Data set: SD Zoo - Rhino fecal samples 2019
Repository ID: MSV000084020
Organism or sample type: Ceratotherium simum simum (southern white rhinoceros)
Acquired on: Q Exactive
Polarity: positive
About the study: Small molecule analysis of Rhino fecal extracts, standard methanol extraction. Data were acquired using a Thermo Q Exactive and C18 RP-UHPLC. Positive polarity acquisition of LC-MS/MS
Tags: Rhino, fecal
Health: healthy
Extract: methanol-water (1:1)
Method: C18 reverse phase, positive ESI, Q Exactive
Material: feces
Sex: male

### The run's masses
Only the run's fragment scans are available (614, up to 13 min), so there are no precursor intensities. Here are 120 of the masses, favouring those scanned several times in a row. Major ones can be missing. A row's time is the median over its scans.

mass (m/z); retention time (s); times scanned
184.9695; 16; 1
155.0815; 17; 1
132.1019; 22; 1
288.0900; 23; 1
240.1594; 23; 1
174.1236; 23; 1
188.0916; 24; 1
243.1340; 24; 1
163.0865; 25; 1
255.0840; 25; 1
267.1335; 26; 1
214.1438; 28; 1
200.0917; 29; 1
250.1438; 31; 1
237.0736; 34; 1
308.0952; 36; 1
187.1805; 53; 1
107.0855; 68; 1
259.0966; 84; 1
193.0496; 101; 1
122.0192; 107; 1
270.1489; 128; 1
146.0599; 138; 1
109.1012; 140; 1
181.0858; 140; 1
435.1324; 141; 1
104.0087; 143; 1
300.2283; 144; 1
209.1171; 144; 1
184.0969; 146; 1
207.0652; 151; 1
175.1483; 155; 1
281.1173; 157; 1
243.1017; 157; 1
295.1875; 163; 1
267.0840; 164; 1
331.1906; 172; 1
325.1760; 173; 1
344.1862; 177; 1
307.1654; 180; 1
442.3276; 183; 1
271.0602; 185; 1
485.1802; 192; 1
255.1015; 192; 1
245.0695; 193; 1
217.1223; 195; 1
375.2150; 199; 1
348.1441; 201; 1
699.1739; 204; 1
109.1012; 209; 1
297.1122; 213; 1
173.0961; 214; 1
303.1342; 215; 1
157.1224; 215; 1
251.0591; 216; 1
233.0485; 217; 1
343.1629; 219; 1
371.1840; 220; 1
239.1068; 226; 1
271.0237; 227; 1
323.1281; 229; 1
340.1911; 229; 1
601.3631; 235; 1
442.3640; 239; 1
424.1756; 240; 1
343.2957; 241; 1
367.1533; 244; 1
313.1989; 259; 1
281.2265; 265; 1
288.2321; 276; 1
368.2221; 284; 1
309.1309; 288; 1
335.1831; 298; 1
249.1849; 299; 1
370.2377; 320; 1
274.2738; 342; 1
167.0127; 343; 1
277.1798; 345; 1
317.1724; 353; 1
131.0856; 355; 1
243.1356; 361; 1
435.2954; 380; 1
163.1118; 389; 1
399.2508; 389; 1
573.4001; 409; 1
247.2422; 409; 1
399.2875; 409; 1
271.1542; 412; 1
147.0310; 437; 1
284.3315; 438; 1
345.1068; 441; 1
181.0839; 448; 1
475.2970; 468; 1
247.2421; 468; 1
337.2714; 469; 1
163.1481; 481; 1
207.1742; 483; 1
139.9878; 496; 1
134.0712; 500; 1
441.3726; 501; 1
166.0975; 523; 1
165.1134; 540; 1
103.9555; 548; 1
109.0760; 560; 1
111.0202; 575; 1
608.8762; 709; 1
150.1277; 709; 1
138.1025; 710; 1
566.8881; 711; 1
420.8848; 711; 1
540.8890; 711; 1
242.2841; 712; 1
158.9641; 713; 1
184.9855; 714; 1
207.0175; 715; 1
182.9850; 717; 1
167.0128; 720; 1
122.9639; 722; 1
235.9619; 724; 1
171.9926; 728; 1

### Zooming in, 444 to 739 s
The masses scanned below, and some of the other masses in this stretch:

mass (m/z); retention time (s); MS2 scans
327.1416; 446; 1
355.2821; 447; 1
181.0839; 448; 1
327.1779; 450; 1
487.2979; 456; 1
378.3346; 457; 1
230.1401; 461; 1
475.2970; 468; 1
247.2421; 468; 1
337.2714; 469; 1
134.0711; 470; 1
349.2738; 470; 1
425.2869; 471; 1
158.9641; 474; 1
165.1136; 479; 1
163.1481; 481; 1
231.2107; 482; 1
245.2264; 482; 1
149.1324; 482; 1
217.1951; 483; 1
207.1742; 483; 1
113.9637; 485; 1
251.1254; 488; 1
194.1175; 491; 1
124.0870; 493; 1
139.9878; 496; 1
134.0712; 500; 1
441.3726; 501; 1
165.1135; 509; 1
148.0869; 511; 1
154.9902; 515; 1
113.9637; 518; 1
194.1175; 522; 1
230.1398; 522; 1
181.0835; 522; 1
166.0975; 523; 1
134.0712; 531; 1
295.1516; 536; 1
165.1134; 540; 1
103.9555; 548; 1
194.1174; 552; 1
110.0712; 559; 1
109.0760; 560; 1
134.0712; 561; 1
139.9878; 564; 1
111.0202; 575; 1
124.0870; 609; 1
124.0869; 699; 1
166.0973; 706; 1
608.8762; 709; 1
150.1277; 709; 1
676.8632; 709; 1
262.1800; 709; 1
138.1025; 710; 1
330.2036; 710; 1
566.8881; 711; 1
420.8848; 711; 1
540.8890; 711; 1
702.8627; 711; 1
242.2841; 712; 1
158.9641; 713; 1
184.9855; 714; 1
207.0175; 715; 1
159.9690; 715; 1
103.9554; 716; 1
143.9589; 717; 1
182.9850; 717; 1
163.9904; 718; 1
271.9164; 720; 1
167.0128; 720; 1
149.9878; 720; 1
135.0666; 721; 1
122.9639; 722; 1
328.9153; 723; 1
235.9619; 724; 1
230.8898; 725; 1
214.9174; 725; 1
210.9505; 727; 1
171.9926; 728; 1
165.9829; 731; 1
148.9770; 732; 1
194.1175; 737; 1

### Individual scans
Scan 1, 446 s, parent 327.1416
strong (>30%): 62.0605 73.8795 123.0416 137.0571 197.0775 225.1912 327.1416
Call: Ion formula probably C14H24NaO7+. A better scan would help confirm this.

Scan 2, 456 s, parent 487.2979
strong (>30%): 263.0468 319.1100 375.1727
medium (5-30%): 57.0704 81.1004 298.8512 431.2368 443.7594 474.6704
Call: Tentatively CC(C)(C)c1cc2c(c(C(C)(C)C)c1)OP(=O)(O)Oc1c(cc(C(C)(C)C)cc1C(C)(C)C)C2 (C29H43O4P, [M+H]+). Confidence 0.53. Class: Organic phosphoric acids and derivatives.
Ranked candidates for C29H43O4P [M+H]+:
  53% CC(C)(C)c1cc2c(c(C(C)(C)C)c1)OP(=O)(O)Oc1c(cc(C(C)(C)C)cc1C(C)(C)C)C2
  4% CC(C)(C)c1ccc2c(C(C)(C)C)c1Cc1c(C(C)(C)C)ccc(c1C(C)(C)C)OP(=O)(O)O2
  4% COP1(=O)Oc2c(cc(C(C)(C)C)cc2C(C)(C)C)-c2cc(C(C)(C)C)cc(C(C)(C)C)c2O1
  4% CC(C)(C)c1cc2c(c(C(C)(C)C)c1)Cc1c(cc(C(C)(C)C)cc1C(C)(C)C)OP(=O)(O)O2
  35% not listed
Annotated peaks:
  57.0704 = C4H9+
  263.0468 = C13H12O4P+
  319.1100 = C17H20O4P+
  375.1727 = C21H28O4P+

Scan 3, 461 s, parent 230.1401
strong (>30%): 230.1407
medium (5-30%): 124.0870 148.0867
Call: The ion is C12H16N5+. Confidence 0.91.
Annotated peaks:
  124.0870 = C6H10N3+
  148.0867 = C8H10N3+ (loss of C4H6N2)
  230.1407 = C12H16N5+ (precursor)

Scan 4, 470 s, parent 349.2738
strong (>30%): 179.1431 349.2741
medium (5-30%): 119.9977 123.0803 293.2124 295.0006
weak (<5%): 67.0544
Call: [M+H]+ of C22H36O3; a weak lead is 12,15-Epoxy-13,14-dimethyleicosa-10,12,14-trienoic acid, CCCCCc1oc(C=CCCCCCCCCC(=O)O)c(C)c1C or something close to it. Confidence 0.50.
Ranked candidates for C22H36O3 [M+H]+:
  21% 12,15-Epoxy-13,14-dimethyleicosa-10,12,14-trienoic acid, CCCCCc1oc(C=CCCCCCCCCC(=O)O)c(C)c1C
  79% not listed
Annotated peaks:
  67.0544 = C5H7+
  123.0803 = C8H11O+
  179.1431 = C12H19O+
  349.2741 = C22H37O3+ (precursor)

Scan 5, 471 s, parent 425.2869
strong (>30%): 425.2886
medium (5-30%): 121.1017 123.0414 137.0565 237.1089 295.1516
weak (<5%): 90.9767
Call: The ion is C22H42NaO6+. A better scan would help confirm this. Confidence 0.94.
Ranked candidates for C22H42O6 [M+Na]+:
  24% Span 40, CCCCCCCCCCCCCCCC(=O)OCC(O)C1OCC(O)C1O
  76% not listed
Annotated peaks:
  121.1017 = C9H13+
  123.0414 = C5H8NaO2+
  137.0565 = C6H10NaO2+
  237.1089 = C11H18NaO4+
  295.1516 = C14H24NaO5+
  425.2886 = C22H42NaO6+ (precursor)

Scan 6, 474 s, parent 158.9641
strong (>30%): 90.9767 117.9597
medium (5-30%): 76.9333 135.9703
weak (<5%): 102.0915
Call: Likely salt cluster ion. Confidence 0.80.

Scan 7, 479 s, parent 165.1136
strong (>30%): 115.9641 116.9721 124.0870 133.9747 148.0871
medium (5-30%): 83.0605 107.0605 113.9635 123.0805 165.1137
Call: Ion formula probably C8H13N4+. Much of the strong signal is not assigned to this ion.

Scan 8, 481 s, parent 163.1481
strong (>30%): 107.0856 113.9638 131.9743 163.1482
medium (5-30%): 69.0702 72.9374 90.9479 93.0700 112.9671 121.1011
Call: The ion is C12H19+. A better scan would help confirm this. Much of the strong signal is not assigned to this ion.

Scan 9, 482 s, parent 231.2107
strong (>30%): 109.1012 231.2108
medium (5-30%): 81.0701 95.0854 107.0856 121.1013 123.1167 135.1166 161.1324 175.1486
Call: The ion is C17H27+. Confidence 1.00.
Ranked candidates for C17H28O [M+H-H2O]+:
  5% OC1(C2CCC3CCCCC3C2)C2CCCCC21
  5% 8-(cyclohepten-1-yl)spiro[4.5]decan-8-ol, OC1(C2=CCCCCC2)CCC2(CCCC2)CC1
  4% di(cycloocten-1-yl)methanol, OC(C1=CCCCCCC1)C1=CCCCCCC1
  86% not listed
Annotated peaks:
  81.0701 = C6H9+
  95.0854 = C7H11+
  107.0856 = C8H11+
  109.1012 = C8H13+
  121.1013 = C9H13+
  123.1167 = C9H15+
  135.1166 = C10H15+ (loss of C7H12)
  161.1324 = C12H17+ (loss of C5H10)
  175.1486 = C13H19+ (loss of C4H8)
  231.2108 = C17H27+ (precursor)

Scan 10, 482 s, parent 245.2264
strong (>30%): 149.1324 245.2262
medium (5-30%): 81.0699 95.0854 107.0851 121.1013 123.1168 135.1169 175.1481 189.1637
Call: The ion is C18H29+. Confidence 1.00.
Annotated peaks:
  81.0699 = C6H9+
  95.0854 = C7H11+
  107.0851 = C8H11+
  121.1013 = C9H13+
  123.1168 = C9H15+
  135.1169 = C10H15+
  149.1324 = C11H17+ (loss of C7H12)
  175.1481 = C13H19+ (loss of C5H10)
  189.1637 = C14H21+ (loss of C4H8)
  245.2262 = C18H29+ (precursor)

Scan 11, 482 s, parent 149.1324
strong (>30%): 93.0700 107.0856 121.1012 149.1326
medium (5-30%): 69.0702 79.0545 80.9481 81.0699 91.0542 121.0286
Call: The ion is C11H17+. Confidence 1.00.
Annotated peaks:
  69.0702 = C5H9+ (loss of C6H8)
  79.0545 = C6H7+ (loss of C5H10)
  81.0699 = C6H9+ (loss of C5H8)
  91.0542 = C7H7+ (loss of C4H10)
  93.0700 = C7H9+ (loss of C4H8)
  107.0856 = C8H11+ (loss of C3H6)
  121.1012 = C9H13+ (loss of C2H4)
  149.1326 = C11H17+ (precursor)

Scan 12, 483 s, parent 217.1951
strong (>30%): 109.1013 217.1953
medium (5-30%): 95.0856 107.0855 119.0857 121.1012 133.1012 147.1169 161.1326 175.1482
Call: The ion is C16H25+. Confidence 1.00.
Annotated peaks:
  95.0856 = C7H11+
  107.0855 = C8H11+
  109.1013 = C8H13+
  119.0857 = C9H11+ (loss of C7H14)
  121.1012 = C9H13+ (loss of C7H12)
  133.1012 = C10H13+ (loss of C6H12)
  147.1169 = C11H15+ (loss of C5H10)
  161.1326 = C12H17+ (loss of C4H8)
  175.1482 = C13H19+ (loss of C3H6)
  217.1953 = C16H25+ (precursor)

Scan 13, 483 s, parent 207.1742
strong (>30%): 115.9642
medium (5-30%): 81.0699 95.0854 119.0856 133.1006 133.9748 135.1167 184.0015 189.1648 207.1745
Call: Likely formula C14H22O ([M+H]+, ion C14H23O+). Much of the strong signal is not assigned to this ion.

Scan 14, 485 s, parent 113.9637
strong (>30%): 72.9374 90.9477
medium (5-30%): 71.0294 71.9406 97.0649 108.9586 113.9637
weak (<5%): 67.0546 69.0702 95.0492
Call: Probably not a sample metabolite as such: iron adduct ion, FeC2H4NO+. Confidence 0.97.

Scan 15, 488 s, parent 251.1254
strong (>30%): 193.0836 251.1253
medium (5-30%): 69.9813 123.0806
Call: The ion is C12H20NaO4+. Confidence 0.97.
Annotated peaks:
  123.0806 = C8H11O+
  193.0836 = C9H14NaO3+ (loss of C3H6O)
  251.1253 = C12H20NaO4+ (precursor)

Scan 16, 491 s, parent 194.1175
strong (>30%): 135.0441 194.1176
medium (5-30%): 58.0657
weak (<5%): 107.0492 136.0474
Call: Tentatively (4-carboxyphenyl)methyl-trimethylazanium, C[N+](C)(C)Cc1ccc(C(=O)O)cc1 (C11H16NO2, [M]+). Confidence 0.58.
Ranked candidates for C11H16NO2 [M]+:
  58% (4-carboxyphenyl)methyl-trimethylazanium, C[N+](C)(C)Cc1ccc(C(=O)O)cc1
  6% (3-carboxyphenyl)methyl-trimethylazanium, C[N+](C)(C)Cc1cccc(C(=O)O)c1
  36% not listed
Annotated peaks:
  58.0657 = C3H8N+
  107.0492 = C7H7O+ (loss of C4H9NO)
  135.0441 = C8H7O2+ (loss of C3H9N)
  194.1176 = C11H16NO2+ (precursor)

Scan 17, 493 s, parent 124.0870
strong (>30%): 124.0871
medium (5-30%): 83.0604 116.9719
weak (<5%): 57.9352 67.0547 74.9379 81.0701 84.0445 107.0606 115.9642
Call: The ion is C6H10N3+. Possibly formed in the source.

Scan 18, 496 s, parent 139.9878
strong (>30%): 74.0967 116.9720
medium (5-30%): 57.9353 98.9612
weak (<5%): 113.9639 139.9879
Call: Likely inorganic or metal-containing ion. Confidence 0.80.

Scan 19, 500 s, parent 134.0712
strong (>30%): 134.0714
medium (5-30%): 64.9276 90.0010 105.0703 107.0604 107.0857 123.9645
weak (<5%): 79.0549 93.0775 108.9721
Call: The ion is C7H8N3+. A better scan would help confirm this.

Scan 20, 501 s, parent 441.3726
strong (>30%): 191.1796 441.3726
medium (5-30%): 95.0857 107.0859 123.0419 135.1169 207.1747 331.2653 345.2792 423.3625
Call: The ion is C30H49O2+. Confidence 1.00. Class: Prenol lipids.
Annotated peaks:
  95.0857 = C7H11+
  107.0859 = C8H11+
  135.1169 = C10H15+
  191.1796 = C14H23+
  207.1747 = C14H23O+
  345.2792 = C23H37O2+ (loss of C7H12)
  423.3625 = C30H47O+ (loss of H2O)
  441.3726 = C30H49O2+ (precursor)

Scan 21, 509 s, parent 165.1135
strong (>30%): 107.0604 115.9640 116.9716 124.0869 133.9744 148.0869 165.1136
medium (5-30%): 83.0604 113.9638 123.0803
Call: Ion formula probably C8H13N4+.

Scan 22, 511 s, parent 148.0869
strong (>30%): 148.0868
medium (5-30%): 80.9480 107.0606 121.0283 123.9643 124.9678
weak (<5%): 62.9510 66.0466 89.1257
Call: Ion formula probably C8H10N3+.

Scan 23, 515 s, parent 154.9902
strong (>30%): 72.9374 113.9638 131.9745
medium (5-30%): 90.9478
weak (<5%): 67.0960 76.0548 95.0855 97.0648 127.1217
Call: Likely inorganic or metal-containing ion. Confidence 0.80.

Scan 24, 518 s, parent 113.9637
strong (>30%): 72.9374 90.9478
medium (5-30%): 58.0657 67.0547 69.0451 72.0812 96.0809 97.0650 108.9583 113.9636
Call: Probably not a sample metabolite as such: iron adduct ion, FeC2H4NO+. Confidence 0.97.

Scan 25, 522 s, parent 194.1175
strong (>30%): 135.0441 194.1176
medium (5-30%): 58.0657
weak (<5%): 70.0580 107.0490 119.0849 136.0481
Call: Tentatively (4-carboxyphenyl)methyl-trimethylazanium, C[N+](C)(C)Cc1ccc(C(=O)O)cc1 (C11H16NO2, [M]+). Confidence 0.58.
Ranked candidates for C11H16NO2 [M]+:
  58% (4-carboxyphenyl)methyl-trimethylazanium, C[N+](C)(C)Cc1ccc(C(=O)O)cc1
  6% (3-carboxyphenyl)methyl-trimethylazanium, C[N+](C)(C)Cc1cccc(C(=O)O)c1
  36% not listed
Annotated peaks:
  58.0657 = C3H8N+
  107.0490 = C7H7O+ (loss of C4H9NO)
  135.0441 = C8H7O2+ (loss of C3H9N)
  194.1176 = C11H16NO2+ (precursor)

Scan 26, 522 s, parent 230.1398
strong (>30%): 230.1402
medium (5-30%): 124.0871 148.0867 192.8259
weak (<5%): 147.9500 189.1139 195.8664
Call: The ion is C12H16N5+. Confidence 1.00.
Annotated peaks:
  124.0871 = C6H10N3+
  148.0867 = C8H10N3+ (loss of C4H6N2)
  189.1139 = C10H13N4+ (loss of C2H3N)
  230.1402 = C12H16N5+ (precursor)

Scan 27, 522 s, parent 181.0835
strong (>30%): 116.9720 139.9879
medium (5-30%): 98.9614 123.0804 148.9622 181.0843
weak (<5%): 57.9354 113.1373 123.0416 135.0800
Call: Ion formula probably C8H14NaO3+. Possibly formed in the source. Much of the strong signal is not assigned to this ion.

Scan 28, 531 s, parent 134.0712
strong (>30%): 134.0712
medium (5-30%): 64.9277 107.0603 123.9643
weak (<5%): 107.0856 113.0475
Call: Ion formula probably C7H8N3+.

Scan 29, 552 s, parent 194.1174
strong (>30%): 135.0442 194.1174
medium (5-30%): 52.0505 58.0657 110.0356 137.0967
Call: Likely formula C11H15NO2 ([M+H]+, ion C11H16NO2+). Confidence 0.92.
Ranked candidates for C11H15NO2 [M+H]+:
  8% 1,3-Benzodioxolylbutanamine, CCC(N)Cc1ccc2c(c1)OCO2
  3% CNC(C)Cc1cccc(C(=O)O)c1 (in silico)
  89% not listed
Annotated peaks:
  58.0657 = C3H8N+
  135.0442 = C8H7O2+ (loss of C3H9N)
  137.0967 = C9H13O+ (loss of C2H3NO)
  194.1174 = C11H16NO2+ (precursor)

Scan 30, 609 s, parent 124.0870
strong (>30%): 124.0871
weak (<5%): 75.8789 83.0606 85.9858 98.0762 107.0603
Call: The ion is C6H10N3+. Confidence 1.00.
Annotated peaks:
  83.0606 = C4H7N2+ (loss of C2H3N)
  107.0603 = C6H7N2+ (loss of NH3)
  124.0871 = C6H10N3+ (precursor)

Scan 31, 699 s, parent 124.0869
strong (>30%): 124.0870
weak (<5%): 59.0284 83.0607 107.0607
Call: The ion is C6H10N3+. Confidence 1.00.
Annotated peaks:
  83.0607 = C4H7N2+ (loss of C2H3N)
  107.0607 = C6H7N2+ (loss of NH3)
  124.0870 = C6H10N3+ (precursor)

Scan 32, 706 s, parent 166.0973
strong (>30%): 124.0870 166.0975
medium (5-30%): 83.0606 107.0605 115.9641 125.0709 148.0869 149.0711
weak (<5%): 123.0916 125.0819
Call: The ion is C8H12N3O+. Confidence 0.99.
Annotated peaks:
  83.0606 = C4H7N2+ (loss of C4H5NO)
  107.0605 = C6H7N2+ (loss of C2H5NO)
  124.0870 = C6H10N3+ (loss of C2H2O)
  125.0709 = C6H9N2O+ (loss of C2H3N)
  148.0869 = C8H10N3+ (loss of H2O)
  149.0711 = C8H9N2O+ (loss of NH3)
  166.0975 = C8H12N3O+ (precursor)

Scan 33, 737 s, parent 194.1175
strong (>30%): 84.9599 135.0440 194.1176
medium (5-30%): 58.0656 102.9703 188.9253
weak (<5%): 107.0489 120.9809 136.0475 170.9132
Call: The ion is C11H16NO2+. Confidence 1.00.
Ranked candidates for C11H16NO2 [M]+:
  32% (4-carboxyphenyl)methyl-trimethylazanium, C[N+](C)(C)Cc1ccc(C(=O)O)cc1
  5% (3-carboxyphenyl)methyl-trimethylazanium, C[N+](C)(C)Cc1cccc(C(=O)O)c1
  63% not listed
Annotated peaks:
  58.0656 = C3H8N+
  107.0489 = C7H7O+ (loss of C4H9NO)
  135.0440 = C8H7O2+ (loss of C3H9N)
  194.1176 = C11H16NO2+ (precursor)

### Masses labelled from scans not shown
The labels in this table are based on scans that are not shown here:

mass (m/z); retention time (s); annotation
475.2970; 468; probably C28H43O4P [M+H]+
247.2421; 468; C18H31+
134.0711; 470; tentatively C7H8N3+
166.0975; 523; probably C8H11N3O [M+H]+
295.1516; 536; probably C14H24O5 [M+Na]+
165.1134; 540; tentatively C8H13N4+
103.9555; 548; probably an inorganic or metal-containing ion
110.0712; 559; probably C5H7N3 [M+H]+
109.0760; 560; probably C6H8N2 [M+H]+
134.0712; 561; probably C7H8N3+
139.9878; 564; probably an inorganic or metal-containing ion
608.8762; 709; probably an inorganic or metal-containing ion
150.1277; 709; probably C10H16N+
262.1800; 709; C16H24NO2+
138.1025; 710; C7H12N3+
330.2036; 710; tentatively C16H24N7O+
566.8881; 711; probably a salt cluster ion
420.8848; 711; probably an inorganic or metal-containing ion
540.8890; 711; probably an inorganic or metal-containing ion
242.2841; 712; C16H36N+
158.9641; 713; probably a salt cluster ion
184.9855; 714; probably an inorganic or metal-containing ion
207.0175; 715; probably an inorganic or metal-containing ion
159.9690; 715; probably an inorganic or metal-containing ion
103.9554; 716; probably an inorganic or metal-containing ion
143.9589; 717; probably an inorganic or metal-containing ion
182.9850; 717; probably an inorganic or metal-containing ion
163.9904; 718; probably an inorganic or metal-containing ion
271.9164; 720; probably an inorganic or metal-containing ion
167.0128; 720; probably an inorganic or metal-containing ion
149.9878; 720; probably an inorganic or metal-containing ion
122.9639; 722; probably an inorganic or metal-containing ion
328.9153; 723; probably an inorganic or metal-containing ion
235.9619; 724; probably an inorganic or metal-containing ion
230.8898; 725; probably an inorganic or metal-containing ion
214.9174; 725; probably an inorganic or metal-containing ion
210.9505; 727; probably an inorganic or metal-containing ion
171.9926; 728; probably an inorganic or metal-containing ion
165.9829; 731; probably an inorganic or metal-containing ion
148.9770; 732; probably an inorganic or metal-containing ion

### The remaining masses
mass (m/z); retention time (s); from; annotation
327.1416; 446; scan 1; tentatively C14H24NaO7+
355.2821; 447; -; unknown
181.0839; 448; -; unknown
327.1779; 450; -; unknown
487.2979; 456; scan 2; tentatively CC(C)(C)c1cc2c(c(C(C)(C)C)c1)OP(=O)(O)Oc1c(cc(C(C)(C)C)cc1C(C)(C)C)C2, C29H43O4P [M+H]+, usually a lab contaminant
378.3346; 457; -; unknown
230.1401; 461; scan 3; C12H16N5+
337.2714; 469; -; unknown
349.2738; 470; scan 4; tentatively 12,15-Epoxy-13,14-dimethyleicosa-10,12,14-trienoic acid or an isomer, C22H36O3 [M+H]+
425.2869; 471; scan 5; probably C22H42NaO6+
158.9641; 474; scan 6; probably a salt cluster ion
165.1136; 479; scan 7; tentatively C8H13N4+ (the spectrum may be mixed)
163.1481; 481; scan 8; probably C12H19+ (the spectrum may be mixed)
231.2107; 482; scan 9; C17H27+
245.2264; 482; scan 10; C18H29+
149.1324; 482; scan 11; C11H17+
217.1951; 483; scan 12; C16H25+
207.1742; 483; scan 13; probably C14H22O [M+H]+ (the spectrum may be mixed)
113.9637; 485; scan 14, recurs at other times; probably an iron adduct ion (perhaps background, or a peak's tail)
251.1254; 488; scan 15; C12H20NaO4+
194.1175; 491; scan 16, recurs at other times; tentatively (4-carboxyphenyl)methyl-trimethylazanium, C11H16NO2 [M]+, usually a lab contaminant (perhaps background, or a peak's tail)
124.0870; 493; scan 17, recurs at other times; probably C6H10N3+ (perhaps background, or a peak's tail)
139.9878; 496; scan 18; probably an inorganic or metal-containing ion
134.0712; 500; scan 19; probably C7H8N3+
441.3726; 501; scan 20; C30H49O2+
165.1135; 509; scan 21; tentatively C8H13N4+
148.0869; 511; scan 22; tentatively C8H10N3+
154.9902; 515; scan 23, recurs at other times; probably an inorganic or metal-containing ion (perhaps background, or a peak's tail)
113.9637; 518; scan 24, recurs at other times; probably an iron adduct ion (perhaps background, or a peak's tail)
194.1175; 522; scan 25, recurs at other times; tentatively (4-carboxyphenyl)methyl-trimethylazanium, C11H16NO2 [M]+, usually a lab contaminant (perhaps background, or a peak's tail)
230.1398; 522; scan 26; C12H16N5+
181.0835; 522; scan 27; tentatively C8H14NaO3+ (the spectrum may be mixed)
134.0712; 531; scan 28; tentatively C7H8N3+
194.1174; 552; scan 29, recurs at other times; probably C11H15NO2 [M+H]+ (perhaps background, or a peak's tail)
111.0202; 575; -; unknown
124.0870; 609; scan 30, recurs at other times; C6H10N3+ (perhaps background, or a peak's tail)
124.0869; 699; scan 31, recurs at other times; C6H10N3+ (perhaps background, or a peak's tail)
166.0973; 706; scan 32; C8H12N3O+
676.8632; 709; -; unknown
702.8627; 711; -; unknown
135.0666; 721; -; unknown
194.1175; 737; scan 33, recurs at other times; C11H16NO2+ (perhaps background, or a peak's tail)